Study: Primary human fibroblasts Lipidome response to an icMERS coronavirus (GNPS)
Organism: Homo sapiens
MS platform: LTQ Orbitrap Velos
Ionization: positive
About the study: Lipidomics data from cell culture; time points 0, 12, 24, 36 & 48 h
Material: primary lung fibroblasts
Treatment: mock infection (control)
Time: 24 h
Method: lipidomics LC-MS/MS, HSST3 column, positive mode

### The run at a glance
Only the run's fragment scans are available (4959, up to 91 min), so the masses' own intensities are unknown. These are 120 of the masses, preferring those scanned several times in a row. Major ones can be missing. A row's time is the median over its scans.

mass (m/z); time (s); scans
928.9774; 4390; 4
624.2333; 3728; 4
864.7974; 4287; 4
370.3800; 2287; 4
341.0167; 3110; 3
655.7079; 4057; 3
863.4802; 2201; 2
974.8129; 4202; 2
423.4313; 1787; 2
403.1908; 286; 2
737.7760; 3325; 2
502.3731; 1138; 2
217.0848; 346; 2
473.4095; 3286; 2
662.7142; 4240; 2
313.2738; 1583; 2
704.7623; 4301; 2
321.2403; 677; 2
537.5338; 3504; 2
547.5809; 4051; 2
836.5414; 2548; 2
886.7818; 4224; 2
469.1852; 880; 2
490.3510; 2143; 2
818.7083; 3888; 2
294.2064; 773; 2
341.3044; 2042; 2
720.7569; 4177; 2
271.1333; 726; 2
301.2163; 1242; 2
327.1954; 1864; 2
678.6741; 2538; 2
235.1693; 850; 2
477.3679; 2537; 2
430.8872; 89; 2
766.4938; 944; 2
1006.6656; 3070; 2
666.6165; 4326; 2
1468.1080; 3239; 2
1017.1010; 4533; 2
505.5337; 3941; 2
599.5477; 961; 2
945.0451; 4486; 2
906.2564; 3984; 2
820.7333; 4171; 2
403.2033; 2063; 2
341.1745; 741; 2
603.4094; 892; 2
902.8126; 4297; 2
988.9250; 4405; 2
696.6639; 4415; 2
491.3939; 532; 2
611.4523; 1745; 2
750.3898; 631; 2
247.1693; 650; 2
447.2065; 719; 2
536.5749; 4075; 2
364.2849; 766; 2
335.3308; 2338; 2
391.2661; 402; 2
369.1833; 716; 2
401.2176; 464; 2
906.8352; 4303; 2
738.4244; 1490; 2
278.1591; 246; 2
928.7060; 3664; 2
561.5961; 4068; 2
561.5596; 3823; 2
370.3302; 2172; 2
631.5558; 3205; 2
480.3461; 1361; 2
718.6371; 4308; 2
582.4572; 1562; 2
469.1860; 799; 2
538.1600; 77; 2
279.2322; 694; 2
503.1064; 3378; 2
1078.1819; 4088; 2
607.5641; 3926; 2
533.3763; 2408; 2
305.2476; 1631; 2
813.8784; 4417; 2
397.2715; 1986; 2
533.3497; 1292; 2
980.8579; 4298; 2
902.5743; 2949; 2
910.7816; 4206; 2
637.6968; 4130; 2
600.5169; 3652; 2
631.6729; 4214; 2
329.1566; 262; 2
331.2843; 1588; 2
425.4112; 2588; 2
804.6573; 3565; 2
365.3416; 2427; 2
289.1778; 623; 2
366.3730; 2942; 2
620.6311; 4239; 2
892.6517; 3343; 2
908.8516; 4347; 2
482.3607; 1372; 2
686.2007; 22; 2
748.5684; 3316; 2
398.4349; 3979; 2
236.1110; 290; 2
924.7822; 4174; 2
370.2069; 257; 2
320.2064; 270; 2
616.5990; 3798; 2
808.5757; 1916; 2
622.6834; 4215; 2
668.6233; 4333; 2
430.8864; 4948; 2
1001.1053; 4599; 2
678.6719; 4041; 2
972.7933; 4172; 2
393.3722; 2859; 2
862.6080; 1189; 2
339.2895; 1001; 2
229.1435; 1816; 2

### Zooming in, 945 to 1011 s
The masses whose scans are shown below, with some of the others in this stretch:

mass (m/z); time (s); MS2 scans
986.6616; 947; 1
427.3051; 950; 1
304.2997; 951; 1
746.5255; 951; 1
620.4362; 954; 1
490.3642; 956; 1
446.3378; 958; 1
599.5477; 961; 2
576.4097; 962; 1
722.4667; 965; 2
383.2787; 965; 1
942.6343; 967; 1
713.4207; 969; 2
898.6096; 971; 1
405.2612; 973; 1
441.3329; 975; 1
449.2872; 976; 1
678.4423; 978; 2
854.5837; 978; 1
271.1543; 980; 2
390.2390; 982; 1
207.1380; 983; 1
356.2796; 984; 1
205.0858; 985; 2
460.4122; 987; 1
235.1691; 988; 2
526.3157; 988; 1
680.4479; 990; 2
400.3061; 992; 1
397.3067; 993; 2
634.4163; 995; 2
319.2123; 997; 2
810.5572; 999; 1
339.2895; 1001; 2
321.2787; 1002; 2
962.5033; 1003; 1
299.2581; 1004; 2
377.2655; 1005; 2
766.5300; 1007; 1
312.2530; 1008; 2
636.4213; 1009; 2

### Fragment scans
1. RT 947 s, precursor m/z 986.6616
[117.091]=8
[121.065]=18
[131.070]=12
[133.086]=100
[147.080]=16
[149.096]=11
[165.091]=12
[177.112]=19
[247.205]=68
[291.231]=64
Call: [M+NH4]+ of C49H92O18; a weak lead is CCCCCCCCCc1ccc(OCCOCCOCCOCCOCCOCCOCCOCCOCCOCCOCCOCCOCCOCCOCCOCCOCCO)cc1 or something close to it. Confidence 0.51.
Peak formulas, by exact mass:
291.231 = C19H31O2+
247.205 = C17H27O+
177.112 = C8H17O4+
165.091 = C10H13O2+
149.096 = C10H13O+
147.080 = C10H11O+
133.086 = C6H13O3+
131.070 = C6H11O3+
121.065 = C8H9O+
117.091 = C6H13O2+
Structure candidates for C49H92O18 [M+NH4]+, most likely first:
CCCCCCCCCc1ccc(OCCOCCOCCOCCOCCOCCOCCOCCOCCOCCOCCOCCOCCOCCOCCOCCOCCO)cc1 0.36
not listed 0.64

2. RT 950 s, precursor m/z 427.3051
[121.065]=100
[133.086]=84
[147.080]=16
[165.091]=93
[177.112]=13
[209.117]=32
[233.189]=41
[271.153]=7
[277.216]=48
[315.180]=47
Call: [M+H]+ of C24H42O6; a weak lead is CC(C)(C)CC(C)(C)c1ccc(OCCOCCOCCOCCOCCO)cc1 or something close to it. Confidence 0.52. Likely class: Benzene and substituted derivatives.
Peak formulas, by exact mass:
315.180 = C16H27O6+
277.216 = C18H29O2+
271.153 = C14H23O5+
233.189 = C16H25O+
209.117 = C12H17O3+
165.091 = C10H13O2+
147.080 = C10H11O+
121.065 = C8H9O+
Structure candidates for C24H42O6 [M+H]+, most likely first:
CC(C)(C)CC(C)(C)c1ccc(OCCOCCOCCOCCOCCO)cc1 0.40
CCCCCC(C)(C)c1ccc(OCCOCCOCCOCCOCCO)cc1 0.04
not listed 0.56

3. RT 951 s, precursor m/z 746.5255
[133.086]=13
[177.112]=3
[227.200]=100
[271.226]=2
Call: [M+NH4]+ of C36H72O14; a weak lead is CCCCCCCCCCCC(=O)OCCOCCOCCOCCOCCOCCOCCOCCOCCOCCOCCOCCO or something close to it. Confidence 0.51. Likely class: Fatty Acyls.
Peak formulas, by exact mass:
227.200 = C14H27O2+
133.086 = C6H13O3+
Structure candidates for C36H72O14 [M+NH4]+, most likely first:
CCCCCCCCCCCC(=O)OCCOCCOCCOCCOCCOCCOCCOCCOCCOCCOCCOCCO 0.32
not listed 0.68

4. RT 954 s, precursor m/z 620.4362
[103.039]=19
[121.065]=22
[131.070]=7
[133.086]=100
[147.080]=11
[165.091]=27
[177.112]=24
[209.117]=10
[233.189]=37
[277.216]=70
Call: [M+NH4]+ of C32H58O10; a weak lead is CCCCCCCCc1ccc(OCCOCCOCCOCCOCCOCCOCCOCCOCCO)cc1 or something close to it. Confidence 0.52. Likely class: Benzene and substituted derivatives.
Peak formulas, by exact mass:
277.216 = C18H29O2+
233.189 = C16H25O+
209.117 = C12H17O3+
177.112 = C8H17O4+
165.091 = C10H13O2+
147.080 = C10H11O+
133.086 = C6H13O3+
131.070 = C6H11O3+
121.065 = C8H9O+
103.039 = C4H7O3+

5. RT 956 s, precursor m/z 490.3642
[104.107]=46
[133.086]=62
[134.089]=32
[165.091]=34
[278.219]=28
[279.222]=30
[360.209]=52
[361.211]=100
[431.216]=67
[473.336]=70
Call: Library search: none. No formula scored well. Losses from the precursor: NH3 to 473.336. Low-mass fragments fit 104.107 C5H14NO+. Often a marker: 104.107 (choline); isomers are possible.

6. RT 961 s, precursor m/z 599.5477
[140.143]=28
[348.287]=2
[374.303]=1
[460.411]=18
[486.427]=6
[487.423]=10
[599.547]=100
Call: C35H67N8+; most likely C35H66N8 as [M+H]+. No structure assigned. Confidence 0.88. Likely class: Organonitrogen compounds.
Peak formulas, by exact mass:
599.547 = precursor
487.423 = C27H51N8+
486.427 = C28H52N7+
460.411 = C26H50N7+
348.287 = C18H34N7+
140.143 = C9H18N+
Structure candidates for C35H66N8 [M+H]+, most likely first:
CC(C)(C)CC(C)(C)Nc1nc2nc(n1)N(C1CC(C)(C)NC(C)(C)C1)CCCCCCN2C1CC(C)(C)NC(C)(C)C1 0.25
Cc1nc(NC2CCCCC2)nc(N(CCCCCCN(C)C2CC(C)(C)NC(C)(C)C2)C2CC(C)(C)NC(C)(C)C2)n1 0.06
not listed 0.69

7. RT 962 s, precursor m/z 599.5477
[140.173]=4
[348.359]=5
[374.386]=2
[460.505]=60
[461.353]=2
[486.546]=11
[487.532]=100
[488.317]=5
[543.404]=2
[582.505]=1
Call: Ion formula C35H67N8+; adduct and structure open. This scan alone may not settle the call.

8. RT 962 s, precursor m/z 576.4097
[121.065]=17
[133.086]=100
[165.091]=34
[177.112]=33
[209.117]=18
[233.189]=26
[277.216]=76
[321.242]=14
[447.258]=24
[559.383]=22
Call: [M+NH4]+ of C30H54O9; a weak lead is Anapoe-X-114, CC(C)(C)CC(C)(C)c1ccc(OCCOCCOCCOCCOCCOCCOCCOCCO)cc1 or something close to it. Confidence 0.52. Likely class: Benzene and substituted derivatives.
Peak formulas, by exact mass:
559.383 = C30H55O9+ loss of NH3
447.258 = C22H39O9+
277.216 = C18H29O2+
233.189 = C16H25O+
209.117 = C12H17O3+
177.112 = C8H17O4+
165.091 = C10H13O2+
133.086 = C6H13O3+
121.065 = C8H9O+
Structure candidates for C30H54O9 [M+NH4]+, most likely first:
Anapoe-X-114, CC(C)(C)CC(C)(C)c1ccc(OCCOCCOCCOCCOCCOCCOCCOCCO)cc1 0.36
not listed 0.64

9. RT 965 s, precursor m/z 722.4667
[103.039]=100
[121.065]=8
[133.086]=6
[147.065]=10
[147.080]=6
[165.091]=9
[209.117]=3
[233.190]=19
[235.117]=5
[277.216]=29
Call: [M+NH4]+ of C36H64O13; a weak lead is CCCCCCCCc1ccc(OCCOCCOCCOCCOCCOCCOCCOCCOCCOCCOCC(=O)O)cc1 or something close to it. Confidence 0.51.
Peak formulas, by exact mass:
277.216 = C18H29O2+
235.117 = C10H19O6+
233.190 = C16H25O+
165.091 = C10H13O2+
147.080 = C10H11O+
147.065 = C6H11O4+
133.086 = C6H13O3+
121.065 = C8H9O+
103.039 = C4H7O3+

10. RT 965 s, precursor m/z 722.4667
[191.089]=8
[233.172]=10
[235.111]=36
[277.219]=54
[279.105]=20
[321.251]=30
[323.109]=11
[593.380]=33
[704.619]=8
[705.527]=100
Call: Ion formula C36H68NO13+; adduct and structure open. This scan alone may not settle the call. Confidence 0.93.
Peak formulas, by exact mass:
279.105 = C11H19O8+
277.219 = C18H29O2+
235.111 = C17H15O+
233.172 = C12H25O4+

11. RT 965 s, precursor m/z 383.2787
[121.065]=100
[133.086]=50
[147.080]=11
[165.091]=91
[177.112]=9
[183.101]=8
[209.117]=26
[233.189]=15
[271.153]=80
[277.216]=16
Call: [M+H]+ of C22H38O5; a weak lead is Triton X-45(n=4), CC(C)(C)CC(C)(C)c1ccc(OCCOCCOCCOCCO)cc1 or something close to it. Confidence 0.53. Likely class: Benzene and substituted derivatives.
Peak formulas, by exact mass:
277.216 = C18H29O2+
271.153 = C14H23O5+
233.189 = C16H25O+
209.117 = C12H17O3+
183.101 = C10H15O3+
165.091 = C10H13O2+
147.080 = C10H11O+
121.065 = C8H9O+
Structure candidates for C22H38O5 [M+H]+, most likely first:
Triton X-45(n=4), CC(C)(C)CC(C)(C)c1ccc(OCCOCCOCCOCCO)cc1 0.44
not listed 0.56

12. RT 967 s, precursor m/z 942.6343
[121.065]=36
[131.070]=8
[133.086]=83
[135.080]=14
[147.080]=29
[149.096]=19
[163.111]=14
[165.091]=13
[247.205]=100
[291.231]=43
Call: [M+NH4]+ of C47H88O17; a weak lead is CCCCCCCCCc1ccc(OCCOCCOCCOCCOCCOCCOCCOCCOCCOCCOCCOCCOCCOCCOCCOCCO)cc1 or something close to it. Confidence 0.51.
Peak formulas, by exact mass:
291.231 = C19H31O2+
247.205 = C17H27O+
165.091 = C10H13O2+
163.111 = C11H15O+
149.096 = C10H13O+
147.080 = C10H11O+
135.080 = C9H11O+
133.086 = C6H13O3+
131.070 = C6H11O3+
121.065 = C8H9O+
Structure candidates for C47H88O17 [M+NH4]+, most likely first:
CCCCCCCCCc1ccc(OCCOCCOCCOCCOCCOCCOCCOCCOCCOCCOCCOCCOCCOCCOCCOCCO)cc1 0.19
CCCCCC(C)(CC)c1ccc(OCCOCCOCCOCCOCCOCCOCCOCCOCCOCCOCCOCCOCCOCCOCCOCCO)cc1 0.05
CCCCCCC(C)(C)c1ccc(OCCOCCOCCOCCOCCOCCOCCOCCOCCOCCOCCOCCOCCOCCOCCOCCO)cc1 0.04
CCCC(C)(CC(C)C)c1ccc(OCCOCCOCCOCCOCCOCCOCCOCCOCCOCCOCCOCCOCCOCCOCCOCCO)cc1 0.03
not listed 0.69

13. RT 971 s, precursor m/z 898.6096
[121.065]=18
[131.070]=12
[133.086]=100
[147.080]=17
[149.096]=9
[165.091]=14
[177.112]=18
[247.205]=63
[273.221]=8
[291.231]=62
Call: [M+NH4]+ of C45H84O16; a weak lead is CCCCCCCCCc1ccc(OCCOCCOCCOCCOCCOCCOCCOCCOCCOCCOCCOCCOCCOCCOCCO)cc1 or something close to it. Confidence 0.52.
Peak formulas, by exact mass:
291.231 = C19H31O2+
273.221 = C19H29O+
247.205 = C17H27O+
177.112 = C8H17O4+
165.091 = C10H13O2+
149.096 = C10H13O+
147.080 = C10H11O+
133.086 = C6H13O3+
131.070 = C6H11O3+
121.065 = C8H9O+
Structure candidates for C45H84O16 [M+NH4]+, most likely first:
CCCCCCCCCc1ccc(OCCOCCOCCOCCOCCOCCOCCOCCOCCOCCOCCOCCOCCOCCOCCO)cc1 0.13
CCCCCC(C)(CC)c1ccc(OCCOCCOCCOCCOCCOCCOCCOCCOCCOCCOCCOCCOCCOCCOCCO)cc1 0.04
not listed 0.83

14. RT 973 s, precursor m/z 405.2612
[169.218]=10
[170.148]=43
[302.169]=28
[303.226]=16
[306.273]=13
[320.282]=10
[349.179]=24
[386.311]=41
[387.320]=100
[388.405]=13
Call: Ion formula C22H38NaO5+; adduct and structure open. Another ion of the same compound would help confirm this.

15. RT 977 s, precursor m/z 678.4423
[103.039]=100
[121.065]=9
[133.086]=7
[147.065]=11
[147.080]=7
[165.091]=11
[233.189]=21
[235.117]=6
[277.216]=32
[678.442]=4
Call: C34H64NO12+; most likely C34H60O12 as [M+NH4]+. No structure assigned. Confidence 0.99.
Peak formulas, by exact mass:
678.442 = precursor
277.216 = C18H29O2+
235.117 = C10H19O6+
233.189 = C16H25O+
165.091 = C10H13O2+
147.080 = C10H11O+
147.065 = C6H11O4+
133.086 = C6H13O3+
121.065 = C8H9O+
103.039 = C4H7O3+
Structure candidates for C34H60O12 [M+NH4]+, most likely first:
CC(C)(C)CC(C)(C)c1ccc(OCCOCCOCCOCCOCCOCCOCCOCCOCCOCC(=O)O)cc1 (in silico) 0.14
CCCCCCCCc1ccc(OCCOCCOCCOCCOCCOCCOCCOCCOCCOCC(=O)O)cc1 0.14
not listed 0.72

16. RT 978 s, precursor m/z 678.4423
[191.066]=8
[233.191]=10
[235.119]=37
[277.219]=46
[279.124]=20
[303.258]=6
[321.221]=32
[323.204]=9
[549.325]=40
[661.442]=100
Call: Ion formula C34H64NO12+; adduct and structure open. This scan alone may not settle the call. Confidence 0.97.
Peak formulas, by exact mass:
549.325 = C27H49O11+
323.204 = C15H31O7+
321.221 = C23H29O+
279.124 = C15H19O5+
233.191 = C16H25O+

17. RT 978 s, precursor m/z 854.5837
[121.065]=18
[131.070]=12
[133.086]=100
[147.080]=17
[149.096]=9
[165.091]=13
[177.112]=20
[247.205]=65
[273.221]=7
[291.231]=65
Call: [M+NH4]+ of C43H80O15; a weak lead is CCCCCCCCCc1ccc(OCCOCCOCCOCCOCCOCCOCCOCCOCCOCCOCCOCCOCCOCCO)cc1 or something close to it. Confidence 0.52. Likely class: Phenol ethers.
Peak formulas, by exact mass:
291.231 = C19H31O2+
273.221 = C19H29O+
247.205 = C17H27O+
177.112 = C8H17O4+
165.091 = C10H13O2+
149.096 = C10H13O+
147.080 = C10H11O+
133.086 = C6H13O3+
131.070 = C6H11O3+
121.065 = C8H9O+
Structure candidates for C43H80O15 [M+NH4]+, most likely first:
CCCCCCCCCc1ccc(OCCOCCOCCOCCOCCOCCOCCOCCOCCOCCOCCOCCOCCOCCO)cc1 0.12
CCC(C)CCC(CC)c1ccc(OCCOCCOCCOCCOCCOCCOCCOCCOCCOCCOCCOCCOCCOCCO)cc1 0.04
CCCCCCC(C)(C)c1ccc(OCCOCCOCCOCCOCCOCCOCCOCCOCCOCCOCCOCCOCCOCCO)cc1 0.03
not listed 0.81

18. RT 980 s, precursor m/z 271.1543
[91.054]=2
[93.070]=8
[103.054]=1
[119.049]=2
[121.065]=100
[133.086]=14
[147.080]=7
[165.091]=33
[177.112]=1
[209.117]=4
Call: [M+H]+ of C14H22O5; a weak lead is 2-[2-[2-(2-phenoxyethoxy)ethoxy]ethoxy]ethanol, OCCOCCOCCOCCOc1ccccc1 or something close to it. Confidence 0.52. Likely class: Phenol ethers.
Peak formulas, by exact mass:
165.091 = C10H13O2+
147.080 = C10H11O+
133.086 = C6H13O3+
121.065 = C8H9O+
93.070 = C7H9+
Structure candidates for C14H22O5 [M+H]+, most likely first:
2-[2-[2-(2-phenoxyethoxy)ethoxy]ethoxy]ethanol, OCCOCCOCCOCCOc1ccccc1 0.43
not listed 0.57

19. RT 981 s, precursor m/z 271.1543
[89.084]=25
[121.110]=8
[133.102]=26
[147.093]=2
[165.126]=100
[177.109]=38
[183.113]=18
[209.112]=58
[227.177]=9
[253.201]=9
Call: Ion formula C14H23O5+; adduct and structure open. This scan alone may not settle the call. Some main peaks are unassigned, so the spectrum may be mixed.

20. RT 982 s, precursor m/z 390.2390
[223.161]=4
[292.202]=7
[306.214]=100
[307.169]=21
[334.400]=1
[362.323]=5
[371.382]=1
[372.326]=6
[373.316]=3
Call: Ion formula probably C21H32N3O4+. This scan alone may not settle the call. Confidence 0.84.
Peak formulas, by exact mass:
306.214 = C17H28N3O2+ loss of C4H4O2
292.202 = C16H26N3O2+ loss of C5H6O2

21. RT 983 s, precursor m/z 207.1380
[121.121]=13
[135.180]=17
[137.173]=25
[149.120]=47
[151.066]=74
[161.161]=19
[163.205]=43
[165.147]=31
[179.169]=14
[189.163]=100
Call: Ion formula probably C13H19O2+. This scan alone may not settle the call. Some main peaks are unassigned, so the spectrum may be mixed.

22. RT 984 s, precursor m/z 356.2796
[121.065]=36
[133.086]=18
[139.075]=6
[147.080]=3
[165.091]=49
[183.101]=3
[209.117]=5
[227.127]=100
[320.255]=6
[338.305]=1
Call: [M+NH4]+ of C20H34O4; a weak lead is CC(C)(C)CC(C)(C)c1ccc(OCCOCCOCCO)cc1 or something close to it. Confidence 0.52. Likely class: Benzene and substituted derivatives.
Peak formulas, by exact mass:
320.255 = C20H34NO2+ loss of 2 H2O
227.127 = C12H19O4+
165.091 = C10H13O2+
139.075 = C8H11O2+
121.065 = C8H9O+
Structure candidates for C20H34O4 [M+NH4]+, most likely first:
CC(C)(C)CC(C)(C)c1ccc(OCCOCCOCCO)cc1 0.38
CCCCCC(C)(C)c1ccc(OCCOCCOCCO)cc1 0.06
not listed 0.56

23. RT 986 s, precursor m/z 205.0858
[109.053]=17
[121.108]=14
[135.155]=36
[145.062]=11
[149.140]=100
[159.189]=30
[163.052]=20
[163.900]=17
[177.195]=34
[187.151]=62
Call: Ion formula C12H13O3+; adduct and structure open. This scan alone may not settle the call. Some main peaks are unassigned, so the spectrum may be mixed.

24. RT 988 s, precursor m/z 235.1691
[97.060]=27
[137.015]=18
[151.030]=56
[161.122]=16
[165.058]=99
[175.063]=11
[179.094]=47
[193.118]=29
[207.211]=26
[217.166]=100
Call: Ion formula C15H23O2+; adduct and structure open. This scan alone may not settle the call. Some main peaks are unassigned, so the spectrum may be mixed.

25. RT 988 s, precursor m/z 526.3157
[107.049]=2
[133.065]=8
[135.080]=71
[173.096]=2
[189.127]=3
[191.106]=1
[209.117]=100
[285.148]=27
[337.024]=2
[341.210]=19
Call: C31H44NO6+; most likely C31H40O6 as [M+NH4]+. No structure assigned. Confidence 0.98. Likely class: Benzene and substituted derivatives.
Peak formulas, by exact mass:
341.210 = C22H29O3+
285.148 = C18H21O3+
209.117 = C12H17O3+
135.080 = C9H11O+
133.065 = C9H9O+
Structure candidates for C31H40O6 [M+NH4]+, most likely first:
CC(C)(C)c1ccc(OCC(O)COc2ccc(C(C)(C)c3ccc(OCC(O)CO)cc3)cc2)cc1 (in silico) 0.21
not listed 0.79

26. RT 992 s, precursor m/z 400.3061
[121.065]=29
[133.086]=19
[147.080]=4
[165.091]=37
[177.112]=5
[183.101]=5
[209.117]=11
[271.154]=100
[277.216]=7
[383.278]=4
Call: [M+NH4]+ of C22H38O5; a weak lead is Triton X-45(n=4), CC(C)(C)CC(C)(C)c1ccc(OCCOCCOCCOCCO)cc1 or something close to it. Confidence 0.52.
Peak formulas, by exact mass:
383.278 = C22H39O5+ loss of NH3
271.154 = C14H23O5+
209.117 = C12H17O3+
183.101 = C10H15O3+
165.091 = C10H13O2+
121.065 = C8H9O+
Structure candidates for C22H38O5 [M+NH4]+, most likely first:
Triton X-45(n=4), CC(C)(C)CC(C)(C)c1ccc(OCCOCCOCCOCCO)cc1 0.43
CCCCCC(C)(C)c1ccc(OCCOCCOCCOCCO)cc1 0.04
not listed 0.53

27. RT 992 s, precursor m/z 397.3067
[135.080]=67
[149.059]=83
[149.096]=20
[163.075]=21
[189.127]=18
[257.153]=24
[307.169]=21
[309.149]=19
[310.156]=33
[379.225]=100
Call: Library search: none. No formula scored well.

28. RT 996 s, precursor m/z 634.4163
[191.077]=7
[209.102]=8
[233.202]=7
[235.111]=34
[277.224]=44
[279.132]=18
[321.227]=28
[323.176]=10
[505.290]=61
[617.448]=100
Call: Ion formula C32H60NO11+; adduct and structure open. This scan alone may not settle the call. Confidence 0.90.
Peak formulas, by exact mass:
323.176 = C25H23+
321.227 = C16H33O6+
235.111 = C17H15O+
209.102 = C8H17O6+

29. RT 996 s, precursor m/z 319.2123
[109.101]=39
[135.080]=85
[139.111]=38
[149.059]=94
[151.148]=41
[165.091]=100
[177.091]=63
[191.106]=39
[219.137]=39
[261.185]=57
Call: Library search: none. Formula candidates: C17H27N4O2+, score 0.13.

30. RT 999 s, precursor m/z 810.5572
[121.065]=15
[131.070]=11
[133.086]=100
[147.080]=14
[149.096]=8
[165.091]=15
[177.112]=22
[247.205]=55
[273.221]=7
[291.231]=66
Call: [M+NH4]+ of C41H76O14; a weak lead is CCCCCCCCCc1ccc(OCCOCCOCCOCCOCCOCCOCCOCCOCCOCCOCCOCCOCCO)cc1 or something close to it. Confidence 0.53. Likely class: Phenol ethers.
Peak formulas, by exact mass:
291.231 = C19H31O2+
273.221 = C19H29O+
247.205 = C17H27O+
177.112 = C8H17O4+
165.091 = C10H13O2+
149.096 = C10H13O+
147.080 = C10H11O+
133.086 = C6H13O3+
131.070 = C6H11O3+
121.065 = C8H9O+
Structure candidates for C41H76O14 [M+NH4]+, most likely first:
CCCCCCCCCc1ccc(OCCOCCOCCOCCOCCOCCOCCOCCOCCOCCOCCOCCOCCO)cc1 0.22
CCC(C)CCC(CC)c1ccc(OCCOCCOCCOCCOCCOCCOCCOCCOCCOCCOCCOCCOCCO)cc1 0.06
CCCCCCC(C)(C)c1ccc(OCCOCCOCCOCCOCCOCCOCCOCCOCCOCCOCCOCCOCCO)cc1 0.05
CCCCCC(C)(CC)c1ccc(OCCOCCOCCOCCOCCOCCOCCOCCOCCOCCOCCOCCOCCO)cc1 0.04
not listed 0.63

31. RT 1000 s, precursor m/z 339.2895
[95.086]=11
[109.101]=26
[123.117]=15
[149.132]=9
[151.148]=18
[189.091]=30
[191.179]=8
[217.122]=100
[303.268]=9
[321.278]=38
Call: Ion formula C21H39O3+; adduct and structure open. Some main peaks are unassigned, so the spectrum may be mixed.

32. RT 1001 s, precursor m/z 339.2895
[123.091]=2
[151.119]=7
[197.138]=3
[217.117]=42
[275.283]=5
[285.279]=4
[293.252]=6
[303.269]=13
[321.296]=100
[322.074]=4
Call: Ion formula C21H39O3+; adduct and structure open. This scan alone may not settle the call. Some main peaks are unassigned, so the spectrum may be mixed.

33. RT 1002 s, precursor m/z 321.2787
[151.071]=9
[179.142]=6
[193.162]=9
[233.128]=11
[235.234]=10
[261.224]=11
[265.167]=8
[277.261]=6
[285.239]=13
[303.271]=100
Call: Ion formula probably C21H37O2+.

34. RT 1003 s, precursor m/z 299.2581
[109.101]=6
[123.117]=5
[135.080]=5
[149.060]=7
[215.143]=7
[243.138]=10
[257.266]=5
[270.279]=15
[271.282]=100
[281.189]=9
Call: Ion formula probably C18H35O3+. This spectrum alone may not be enough to confirm it.

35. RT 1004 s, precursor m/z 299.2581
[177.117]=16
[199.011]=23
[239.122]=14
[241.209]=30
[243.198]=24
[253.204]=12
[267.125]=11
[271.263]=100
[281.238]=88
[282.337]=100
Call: Ion formula probably C18H35O3+.

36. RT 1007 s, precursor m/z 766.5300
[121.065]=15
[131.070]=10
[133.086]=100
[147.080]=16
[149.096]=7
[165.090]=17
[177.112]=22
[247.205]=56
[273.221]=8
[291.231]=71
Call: [M+NH4]+ of C39H72O13; a weak lead is CCCCCCCCCc1ccc(OCCOCCOCCOCCOCCOCCOCCOCCOCCOCCOCCOCCO)cc1 or something close to it. Confidence 0.53.
Peak formulas, by exact mass:
291.231 = C19H31O2+
273.221 = C19H29O+
247.205 = C17H27O+
177.112 = C8H17O4+
165.090 = C10H13O2+
149.096 = C10H13O+
147.080 = C10H11O+
133.086 = C6H13O3+
131.070 = C6H11O3+
121.065 = C8H9O+
Structure candidates for C39H72O13 [M+NH4]+, most likely first:
CCCCCCCCCc1ccc(OCCOCCOCCOCCOCCOCCOCCOCCOCCOCCOCCOCCO)cc1 0.20
CCC(C)CCC(CC)c1ccc(OCCOCCOCCOCCOCCOCCOCCOCCOCCOCCOCCOCCO)cc1 0.04
CCCCCCC(C)(C)c1ccc(OCCOCCOCCOCCOCCOCCOCCOCCOCCOCCOCCOCCO)cc1 0.03
not listed 0.73

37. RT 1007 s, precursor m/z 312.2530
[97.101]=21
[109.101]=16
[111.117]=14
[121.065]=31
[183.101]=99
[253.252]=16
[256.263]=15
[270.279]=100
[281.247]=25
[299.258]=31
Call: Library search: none. No formula scored well. Low-mass fragments fit 111.117 C8H15+, 109.101 C8H13+, 97.101 C7H13+.

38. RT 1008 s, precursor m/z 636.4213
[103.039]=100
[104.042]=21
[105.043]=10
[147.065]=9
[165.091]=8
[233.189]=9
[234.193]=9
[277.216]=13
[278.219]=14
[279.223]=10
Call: Ion formula probably C32H60NO11+. What was isolated is the M+2 isotope of that ion. Confidence 0.53.

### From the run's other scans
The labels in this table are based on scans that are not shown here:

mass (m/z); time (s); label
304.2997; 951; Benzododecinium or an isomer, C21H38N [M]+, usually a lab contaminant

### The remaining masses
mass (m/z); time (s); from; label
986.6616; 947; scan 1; tentatively CCCCCCCCCc1ccc(OCCOCCOCCOCCOCCOCCOCCOCCOCCOCCOCCOCCOCCOCCOCCOCCOCCO)cc1 or an isomer, C49H92O18 [M+NH4]+, usually a lab contaminant
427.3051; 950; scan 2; tentatively CC(C)(C)CC(C)(C)c1ccc(OCCOCCOCCOCCOCCO)cc1 or an isomer, C24H42O6 [M+H]+, usually a lab contaminant
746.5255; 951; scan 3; tentatively CCCCCCCCCCCC(=O)OCCOCCOCCOCCOCCOCCOCCOCCOCCOCCOCCOCCO or an isomer, C36H72O14 [M+NH4]+, usually a lab contaminant
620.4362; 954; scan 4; tentatively CCCCCCCCc1ccc(OCCOCCOCCOCCOCCOCCOCCOCCOCCO)cc1 or an isomer, C32H58O10 [M+NH4]+, usually a lab contaminant
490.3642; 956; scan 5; no label
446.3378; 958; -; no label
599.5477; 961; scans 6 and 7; probably C35H66N8 [M+H]+
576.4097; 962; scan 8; tentatively Anapoe-X-114 or an isomer, C30H54O9 [M+NH4]+, usually a lab contaminant
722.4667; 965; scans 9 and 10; tentatively CCCCCCCCc1ccc(OCCOCCOCCOCCOCCOCCOCCOCCOCCOCCOCC(=O)O)cc1 or an isomer, C36H64O13 [M+NH4]+, usually a lab contaminant
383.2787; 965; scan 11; tentatively Triton X-45(n=4) or an isomer, C22H38O5 [M+H]+, usually a lab contaminant
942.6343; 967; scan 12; tentatively CCCCCCCCCc1ccc(OCCOCCOCCOCCOCCOCCOCCOCCOCCOCCOCCOCCOCCOCCOCCOCCO)cc1 or an isomer, C47H88O17 [M+NH4]+, usually a lab contaminant
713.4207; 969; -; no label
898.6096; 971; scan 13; tentatively CCCCCCCCCc1ccc(OCCOCCOCCOCCOCCOCCOCCOCCOCCOCCOCCOCCOCCOCCOCCO)cc1 or an isomer, C45H84O16 [M+NH4]+, usually a lab contaminant
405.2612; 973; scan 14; probably C22H38NaO5+
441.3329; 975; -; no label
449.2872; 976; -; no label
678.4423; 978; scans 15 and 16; probably C34H60O12 [M+NH4]+, in a PEG-type series, so probably a contaminant
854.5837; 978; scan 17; tentatively CCCCCCCCCc1ccc(OCCOCCOCCOCCOCCOCCOCCOCCOCCOCCOCCOCCOCCOCCO)cc1 or an isomer, C43H80O15 [M+NH4]+, usually a lab contaminant
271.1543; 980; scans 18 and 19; tentatively 2-[2-[2-(2-phenoxyethoxy)ethoxy]ethoxy]ethanol or an isomer, C14H22O5 [M+H]+, usually a lab contaminant
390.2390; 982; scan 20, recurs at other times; tentatively C21H32N3O4+ (perhaps background, or a peak's tail)
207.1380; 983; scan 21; tentatively C13H19O2+ (the spectrum may be mixed)
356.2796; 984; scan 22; tentatively CC(C)(C)CC(C)(C)c1ccc(OCCOCCOCCO)cc1 or an isomer, C20H34O4 [M+NH4]+, usually a lab contaminant
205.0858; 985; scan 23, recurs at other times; probably C12H13O3+ (the spectrum may be mixed) (perhaps background, or a peak's tail)
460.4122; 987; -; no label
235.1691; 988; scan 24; probably C15H23O2+ (the spectrum may be mixed)
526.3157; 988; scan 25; probably C31H40O6 [M+NH4]+
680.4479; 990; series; probably a PEG-type polymer or detergent, in a series 44.026 Da apart in neutral mass
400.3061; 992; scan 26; tentatively Triton X-45(n=4) or an isomer, C22H38O5 [M+NH4]+, usually a lab contaminant
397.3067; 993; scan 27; no label
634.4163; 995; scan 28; probably C32H60NO11+, in a PEG-type series, so probably a contaminant
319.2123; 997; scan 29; no label
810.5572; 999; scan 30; tentatively CCCCCCCCCc1ccc(OCCOCCOCCOCCOCCOCCOCCOCCOCCOCCOCCOCCOCCO)cc1 or an isomer, C41H76O14 [M+NH4]+, usually a lab contaminant
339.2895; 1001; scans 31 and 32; probably C21H39O3+ (the spectrum may be mixed)
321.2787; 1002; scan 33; tentatively C21H37O2+
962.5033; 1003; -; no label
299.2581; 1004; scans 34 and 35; tentatively C18H35O3+
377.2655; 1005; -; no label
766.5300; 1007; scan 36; tentatively CCCCCCCCCc1ccc(OCCOCCOCCOCCOCCOCCOCCOCCOCCOCCOCCOCCO)cc1 or an isomer, C39H72O13 [M+NH4]+, usually a lab contaminant
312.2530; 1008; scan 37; no label
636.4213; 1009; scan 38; perhaps an isotope peak of C32H60NO11+, in a PEG-type series, so probably a contaminant